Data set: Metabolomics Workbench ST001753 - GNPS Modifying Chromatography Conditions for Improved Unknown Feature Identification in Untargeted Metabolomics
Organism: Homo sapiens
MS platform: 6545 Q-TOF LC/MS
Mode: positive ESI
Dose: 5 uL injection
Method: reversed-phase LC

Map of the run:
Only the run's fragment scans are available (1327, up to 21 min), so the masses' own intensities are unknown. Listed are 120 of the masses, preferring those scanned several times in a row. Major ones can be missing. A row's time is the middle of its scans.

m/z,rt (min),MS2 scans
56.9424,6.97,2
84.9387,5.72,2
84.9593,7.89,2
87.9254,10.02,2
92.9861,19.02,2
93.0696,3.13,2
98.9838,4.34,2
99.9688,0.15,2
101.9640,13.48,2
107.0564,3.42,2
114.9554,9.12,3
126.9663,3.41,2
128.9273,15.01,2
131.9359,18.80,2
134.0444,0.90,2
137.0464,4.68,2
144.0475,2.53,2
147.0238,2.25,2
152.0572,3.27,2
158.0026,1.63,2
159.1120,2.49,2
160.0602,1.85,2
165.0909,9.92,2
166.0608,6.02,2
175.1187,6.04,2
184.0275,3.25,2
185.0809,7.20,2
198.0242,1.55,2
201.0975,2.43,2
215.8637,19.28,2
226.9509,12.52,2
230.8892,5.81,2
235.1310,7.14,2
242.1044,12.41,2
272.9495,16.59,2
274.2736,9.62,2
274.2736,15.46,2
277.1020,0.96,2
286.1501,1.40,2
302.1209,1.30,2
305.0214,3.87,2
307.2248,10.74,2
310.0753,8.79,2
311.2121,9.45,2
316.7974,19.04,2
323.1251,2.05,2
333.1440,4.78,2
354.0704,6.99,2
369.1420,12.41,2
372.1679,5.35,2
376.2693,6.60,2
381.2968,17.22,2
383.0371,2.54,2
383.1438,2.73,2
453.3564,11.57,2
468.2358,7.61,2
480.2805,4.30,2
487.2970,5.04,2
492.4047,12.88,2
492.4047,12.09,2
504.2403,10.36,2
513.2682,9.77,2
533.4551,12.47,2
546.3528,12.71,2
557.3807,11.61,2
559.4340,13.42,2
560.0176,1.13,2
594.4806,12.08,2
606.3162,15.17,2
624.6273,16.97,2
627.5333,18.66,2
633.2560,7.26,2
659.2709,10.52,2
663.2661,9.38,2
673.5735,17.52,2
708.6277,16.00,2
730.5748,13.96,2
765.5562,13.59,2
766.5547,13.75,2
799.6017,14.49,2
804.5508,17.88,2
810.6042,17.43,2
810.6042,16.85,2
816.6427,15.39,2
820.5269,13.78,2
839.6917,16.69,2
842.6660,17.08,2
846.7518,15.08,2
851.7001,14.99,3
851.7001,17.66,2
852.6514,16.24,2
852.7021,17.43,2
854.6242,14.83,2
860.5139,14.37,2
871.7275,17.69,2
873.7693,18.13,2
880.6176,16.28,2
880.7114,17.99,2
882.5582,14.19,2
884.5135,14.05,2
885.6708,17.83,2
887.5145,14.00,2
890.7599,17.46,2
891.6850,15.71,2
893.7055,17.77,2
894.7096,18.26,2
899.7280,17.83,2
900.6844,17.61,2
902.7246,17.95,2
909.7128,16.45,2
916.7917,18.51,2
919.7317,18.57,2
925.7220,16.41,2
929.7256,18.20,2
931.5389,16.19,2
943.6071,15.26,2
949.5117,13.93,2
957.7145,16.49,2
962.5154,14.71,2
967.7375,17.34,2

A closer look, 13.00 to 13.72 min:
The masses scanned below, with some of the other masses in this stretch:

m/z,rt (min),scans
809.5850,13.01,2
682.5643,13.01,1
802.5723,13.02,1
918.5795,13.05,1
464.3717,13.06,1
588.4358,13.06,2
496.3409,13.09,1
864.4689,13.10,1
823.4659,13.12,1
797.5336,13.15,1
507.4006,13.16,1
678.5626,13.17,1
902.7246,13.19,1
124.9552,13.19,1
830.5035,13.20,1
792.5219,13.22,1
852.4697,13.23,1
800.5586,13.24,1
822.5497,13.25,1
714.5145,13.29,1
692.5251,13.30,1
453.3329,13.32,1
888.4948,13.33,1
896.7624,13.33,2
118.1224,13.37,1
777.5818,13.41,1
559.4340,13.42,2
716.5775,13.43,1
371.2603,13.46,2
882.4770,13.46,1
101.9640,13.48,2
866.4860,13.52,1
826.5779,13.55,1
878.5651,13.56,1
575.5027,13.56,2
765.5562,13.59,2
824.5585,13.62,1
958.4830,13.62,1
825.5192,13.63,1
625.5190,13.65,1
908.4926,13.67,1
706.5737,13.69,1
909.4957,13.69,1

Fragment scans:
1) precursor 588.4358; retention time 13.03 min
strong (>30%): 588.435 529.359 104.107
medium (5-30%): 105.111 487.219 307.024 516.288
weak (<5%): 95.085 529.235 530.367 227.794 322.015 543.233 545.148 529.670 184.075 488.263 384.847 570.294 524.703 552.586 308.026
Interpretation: Likely the lipid LPC O-22:0 (C30H64NO6P, [M+Na]+).
Assigned peaks:
- 95.085 = C7H11+
- 104.107 = C5H14NO+
- 529.359 = C27H55NaO6P+ (loss of C3H9N)
- 588.435 = C30H64NNaO6P+ (precursor)

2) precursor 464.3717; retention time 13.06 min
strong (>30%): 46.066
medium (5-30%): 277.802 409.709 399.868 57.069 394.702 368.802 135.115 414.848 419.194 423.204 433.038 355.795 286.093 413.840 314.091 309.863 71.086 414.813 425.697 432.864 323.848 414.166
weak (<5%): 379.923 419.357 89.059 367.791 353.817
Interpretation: Small ions: 71.086 C5H11+, 57.069 C4H9+, 46.066 C2H8N+. No confident formula. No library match.

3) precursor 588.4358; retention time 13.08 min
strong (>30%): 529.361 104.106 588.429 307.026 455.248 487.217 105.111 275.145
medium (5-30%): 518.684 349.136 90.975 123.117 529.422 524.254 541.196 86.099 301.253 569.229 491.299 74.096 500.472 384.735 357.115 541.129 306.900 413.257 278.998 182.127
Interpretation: Neutral losses: C3H9N to 529.361. Small ions: 123.117 C9H15+, 104.106 C5H14NO+, 74.096 C4H12N+. No confident formula. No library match.

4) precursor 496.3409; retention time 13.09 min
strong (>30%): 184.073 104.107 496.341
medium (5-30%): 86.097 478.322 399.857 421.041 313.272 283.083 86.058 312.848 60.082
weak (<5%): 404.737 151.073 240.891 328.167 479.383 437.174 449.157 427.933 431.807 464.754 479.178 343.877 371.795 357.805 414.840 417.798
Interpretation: Fragments are those of a lysophosphatidylcholine. Mass fits LPC 16:0, C24H50NO7P, as [M+H]+.
Assigned peaks:
- 60.082 = C3H10N+
- 86.097 = C5H12N+
- 104.107 = C5H14NO+
- 184.073 = C5H15NO4P+
- 313.272 = C19H37O3+ (loss of C5H14NO4P)
- 496.341 = C24H51NO7P+ (precursor)

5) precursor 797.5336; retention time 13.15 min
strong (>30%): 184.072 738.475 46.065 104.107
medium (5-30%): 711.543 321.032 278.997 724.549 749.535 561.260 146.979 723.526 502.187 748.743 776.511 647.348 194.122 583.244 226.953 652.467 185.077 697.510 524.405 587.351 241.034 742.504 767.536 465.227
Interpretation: Small ions: 104.107 C5H14NO+, 46.065 C2H8N+. No confident formula. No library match.

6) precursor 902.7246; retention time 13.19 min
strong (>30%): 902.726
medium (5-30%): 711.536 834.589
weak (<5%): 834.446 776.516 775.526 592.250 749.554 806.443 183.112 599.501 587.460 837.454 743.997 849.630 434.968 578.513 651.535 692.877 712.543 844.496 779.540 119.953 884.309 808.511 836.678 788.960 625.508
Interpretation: Ion formula probably C58H96NO6+.

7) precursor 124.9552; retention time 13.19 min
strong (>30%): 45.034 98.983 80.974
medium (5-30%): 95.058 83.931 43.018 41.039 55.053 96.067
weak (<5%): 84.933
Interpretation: Reads as inorganic or metal-containing ion.

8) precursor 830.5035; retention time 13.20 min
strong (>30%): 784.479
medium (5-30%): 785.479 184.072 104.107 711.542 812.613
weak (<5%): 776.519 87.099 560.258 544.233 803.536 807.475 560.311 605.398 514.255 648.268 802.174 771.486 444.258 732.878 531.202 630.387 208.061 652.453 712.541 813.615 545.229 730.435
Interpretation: Neutral losses: CH3NO to 785.479. Small ions: 104.107 C5H14NO+. No confident formula. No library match.

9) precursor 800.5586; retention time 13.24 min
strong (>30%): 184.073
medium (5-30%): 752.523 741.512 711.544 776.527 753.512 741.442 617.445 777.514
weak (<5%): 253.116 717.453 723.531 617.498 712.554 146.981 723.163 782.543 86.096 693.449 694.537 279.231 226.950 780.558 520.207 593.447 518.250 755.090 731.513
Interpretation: Ion formula probably C47H79NO7P+.
Assigned peaks:
- 184.073 = C5H15NO4P+
- 711.544 = C45H76O4P+ (loss of C2H3NO3)
- 723.531 = C42H76O7P+ (loss of C5H3N)
- 741.512 = C44H72NO6P+•

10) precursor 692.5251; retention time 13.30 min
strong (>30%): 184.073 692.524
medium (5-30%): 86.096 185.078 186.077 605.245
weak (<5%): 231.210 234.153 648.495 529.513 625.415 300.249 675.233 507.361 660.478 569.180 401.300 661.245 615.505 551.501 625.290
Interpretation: Fragments are those of a phosphatidylcholine. Mass fits PC 29:0, C37H74NO8P, as [M+H]+.
Assigned peaks:
- 86.096 = C5H12N+
- 184.073 = C5H15NO4P+
- 692.524 = C37H75NO8P+ (precursor)

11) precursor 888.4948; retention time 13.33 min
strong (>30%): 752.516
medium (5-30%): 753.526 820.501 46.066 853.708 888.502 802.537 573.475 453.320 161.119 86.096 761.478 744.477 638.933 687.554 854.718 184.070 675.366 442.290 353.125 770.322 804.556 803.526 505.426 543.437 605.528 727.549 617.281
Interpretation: Small ions: 86.096 C5H12N+, 46.066 C2H8N+. No confident formula. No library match.

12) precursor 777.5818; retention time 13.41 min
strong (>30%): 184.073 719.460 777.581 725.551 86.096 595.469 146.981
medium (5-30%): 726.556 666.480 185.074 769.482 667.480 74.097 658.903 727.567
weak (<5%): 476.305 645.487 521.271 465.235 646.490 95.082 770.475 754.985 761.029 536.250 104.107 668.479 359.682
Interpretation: Ion formula probably C42H83NO9P+. The selected precursor is its M+1 isotope peak.

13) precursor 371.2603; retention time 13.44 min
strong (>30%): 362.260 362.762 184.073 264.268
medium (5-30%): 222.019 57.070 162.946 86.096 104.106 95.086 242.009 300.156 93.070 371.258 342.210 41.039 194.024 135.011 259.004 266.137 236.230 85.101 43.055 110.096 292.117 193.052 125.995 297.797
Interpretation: Small ions: 104.106 C5H14NO+, 95.086 C7H11+, 93.070 C7H9+, 86.096 C5H12N+, 85.101 C6H13+, 57.070 C4H9+, 43.055 C3H7+, 41.039 C3H5+. No confident formula. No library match.

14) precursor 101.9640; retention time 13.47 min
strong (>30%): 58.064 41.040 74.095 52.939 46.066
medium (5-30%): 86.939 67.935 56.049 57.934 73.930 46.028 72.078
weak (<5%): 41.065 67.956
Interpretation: No confident formula. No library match.

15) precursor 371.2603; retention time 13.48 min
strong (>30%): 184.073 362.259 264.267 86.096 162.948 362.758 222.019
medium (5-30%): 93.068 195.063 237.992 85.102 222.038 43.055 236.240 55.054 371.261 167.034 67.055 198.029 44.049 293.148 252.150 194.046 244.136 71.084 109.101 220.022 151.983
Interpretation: Small ions: 109.101 C8H13+, 86.096 C5H12N+, 85.102 C6H13+, 67.055 C5H7+, 55.054 C4H7+, 44.049 C2H6N+, 43.055 C3H7+. No confident formula. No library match.

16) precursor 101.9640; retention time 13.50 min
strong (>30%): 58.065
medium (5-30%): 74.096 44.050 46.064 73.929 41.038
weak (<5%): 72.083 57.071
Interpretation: No confident formula. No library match.

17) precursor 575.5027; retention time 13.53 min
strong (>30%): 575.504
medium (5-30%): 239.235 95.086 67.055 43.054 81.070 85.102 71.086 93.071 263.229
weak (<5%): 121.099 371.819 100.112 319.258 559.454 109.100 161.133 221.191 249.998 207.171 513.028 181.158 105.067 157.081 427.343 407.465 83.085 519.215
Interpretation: Ion formula probably C37H67O4+.
Assigned peaks:
- 43.054 = C3H7+
- 67.055 = C5H7+
- 71.086 = C5H11+
- 81.070 = C6H9+
- 83.085 = C6H11+
- 85.102 = C6H13+
- 95.086 = C7H11+
- 109.100 = C8H13+
- 161.133 = C12H17+
- 181.158 = C12H21O+
- 221.191 = C15H25O+
- 239.235 = C16H31O+
- 575.504 = C37H67O4+ (precursor)

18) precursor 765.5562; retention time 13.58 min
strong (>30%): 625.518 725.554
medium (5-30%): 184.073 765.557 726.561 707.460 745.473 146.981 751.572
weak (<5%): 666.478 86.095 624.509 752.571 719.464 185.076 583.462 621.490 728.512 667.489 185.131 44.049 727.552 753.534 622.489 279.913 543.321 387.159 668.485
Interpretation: Likely the lipid SM 38:6;O3 (C43H77N2O7P, [M+H]+).
Assigned peaks:
- 184.073 = C5H15NO4P+
- 765.557 = C43H78N2O7P+ (precursor)

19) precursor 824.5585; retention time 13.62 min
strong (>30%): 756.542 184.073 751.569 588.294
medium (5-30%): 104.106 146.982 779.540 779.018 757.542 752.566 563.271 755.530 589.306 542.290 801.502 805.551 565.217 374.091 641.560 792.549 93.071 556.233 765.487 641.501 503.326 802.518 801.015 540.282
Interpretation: Small ions: 104.106 C5H14NO+, 93.071 C7H9+. No confident formula. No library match.

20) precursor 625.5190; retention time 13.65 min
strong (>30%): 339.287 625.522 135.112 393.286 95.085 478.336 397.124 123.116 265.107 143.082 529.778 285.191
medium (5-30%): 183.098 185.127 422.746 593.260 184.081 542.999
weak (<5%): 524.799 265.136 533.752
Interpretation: Small ions: 135.112 C5H15N2O2+, 95.085 C7H11+. No confident formula. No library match.

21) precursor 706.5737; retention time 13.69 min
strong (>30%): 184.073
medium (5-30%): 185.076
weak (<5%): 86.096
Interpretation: C39H81NO7P+; most likely C39H80NO7P as [M+H]+. No structure assigned. Class: Glycerophospholipids.
Assigned peaks:
- 184.073 = C5H15NO4P+

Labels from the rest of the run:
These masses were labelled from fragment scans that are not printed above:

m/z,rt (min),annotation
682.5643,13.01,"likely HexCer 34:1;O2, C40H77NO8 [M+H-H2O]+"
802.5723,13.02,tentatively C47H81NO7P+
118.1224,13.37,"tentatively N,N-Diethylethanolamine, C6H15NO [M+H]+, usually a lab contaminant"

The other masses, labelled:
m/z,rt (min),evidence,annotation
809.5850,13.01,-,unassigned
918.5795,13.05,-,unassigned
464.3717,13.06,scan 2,unassigned
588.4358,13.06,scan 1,"likely LPC O-22:0, C30H64NO6P [M+Na]+"
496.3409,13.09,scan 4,"LPC 16:0, C24H50NO7P [M+H]+"
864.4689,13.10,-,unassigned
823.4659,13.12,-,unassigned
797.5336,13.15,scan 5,unassigned
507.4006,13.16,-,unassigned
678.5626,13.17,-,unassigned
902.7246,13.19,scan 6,tentatively C58H96NO6+
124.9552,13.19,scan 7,probably an inorganic or metal-containing ion
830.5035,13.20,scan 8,unassigned
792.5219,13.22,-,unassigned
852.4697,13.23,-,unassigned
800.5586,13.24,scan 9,tentatively C47H79NO7P+
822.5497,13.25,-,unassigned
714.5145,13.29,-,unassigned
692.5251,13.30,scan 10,"PC 29:0, C37H74NO8P [M+H]+"
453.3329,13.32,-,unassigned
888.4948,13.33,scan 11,unassigned
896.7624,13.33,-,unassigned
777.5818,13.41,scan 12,perhaps an isotope peak of C42H83NO9P+
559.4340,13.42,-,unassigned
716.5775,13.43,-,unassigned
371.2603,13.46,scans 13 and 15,unassigned
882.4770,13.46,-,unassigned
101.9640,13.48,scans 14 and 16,unassigned
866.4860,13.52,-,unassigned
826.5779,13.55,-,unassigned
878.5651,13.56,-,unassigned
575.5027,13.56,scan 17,tentatively C37H67O4+
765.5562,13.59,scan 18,"likely SM 38:6;O3, C43H77N2O7P [M+H]+"
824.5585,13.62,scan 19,unassigned
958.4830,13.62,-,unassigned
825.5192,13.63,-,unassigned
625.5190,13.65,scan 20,unassigned
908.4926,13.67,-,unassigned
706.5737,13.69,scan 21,probably C39H80NO7P [M+H]+
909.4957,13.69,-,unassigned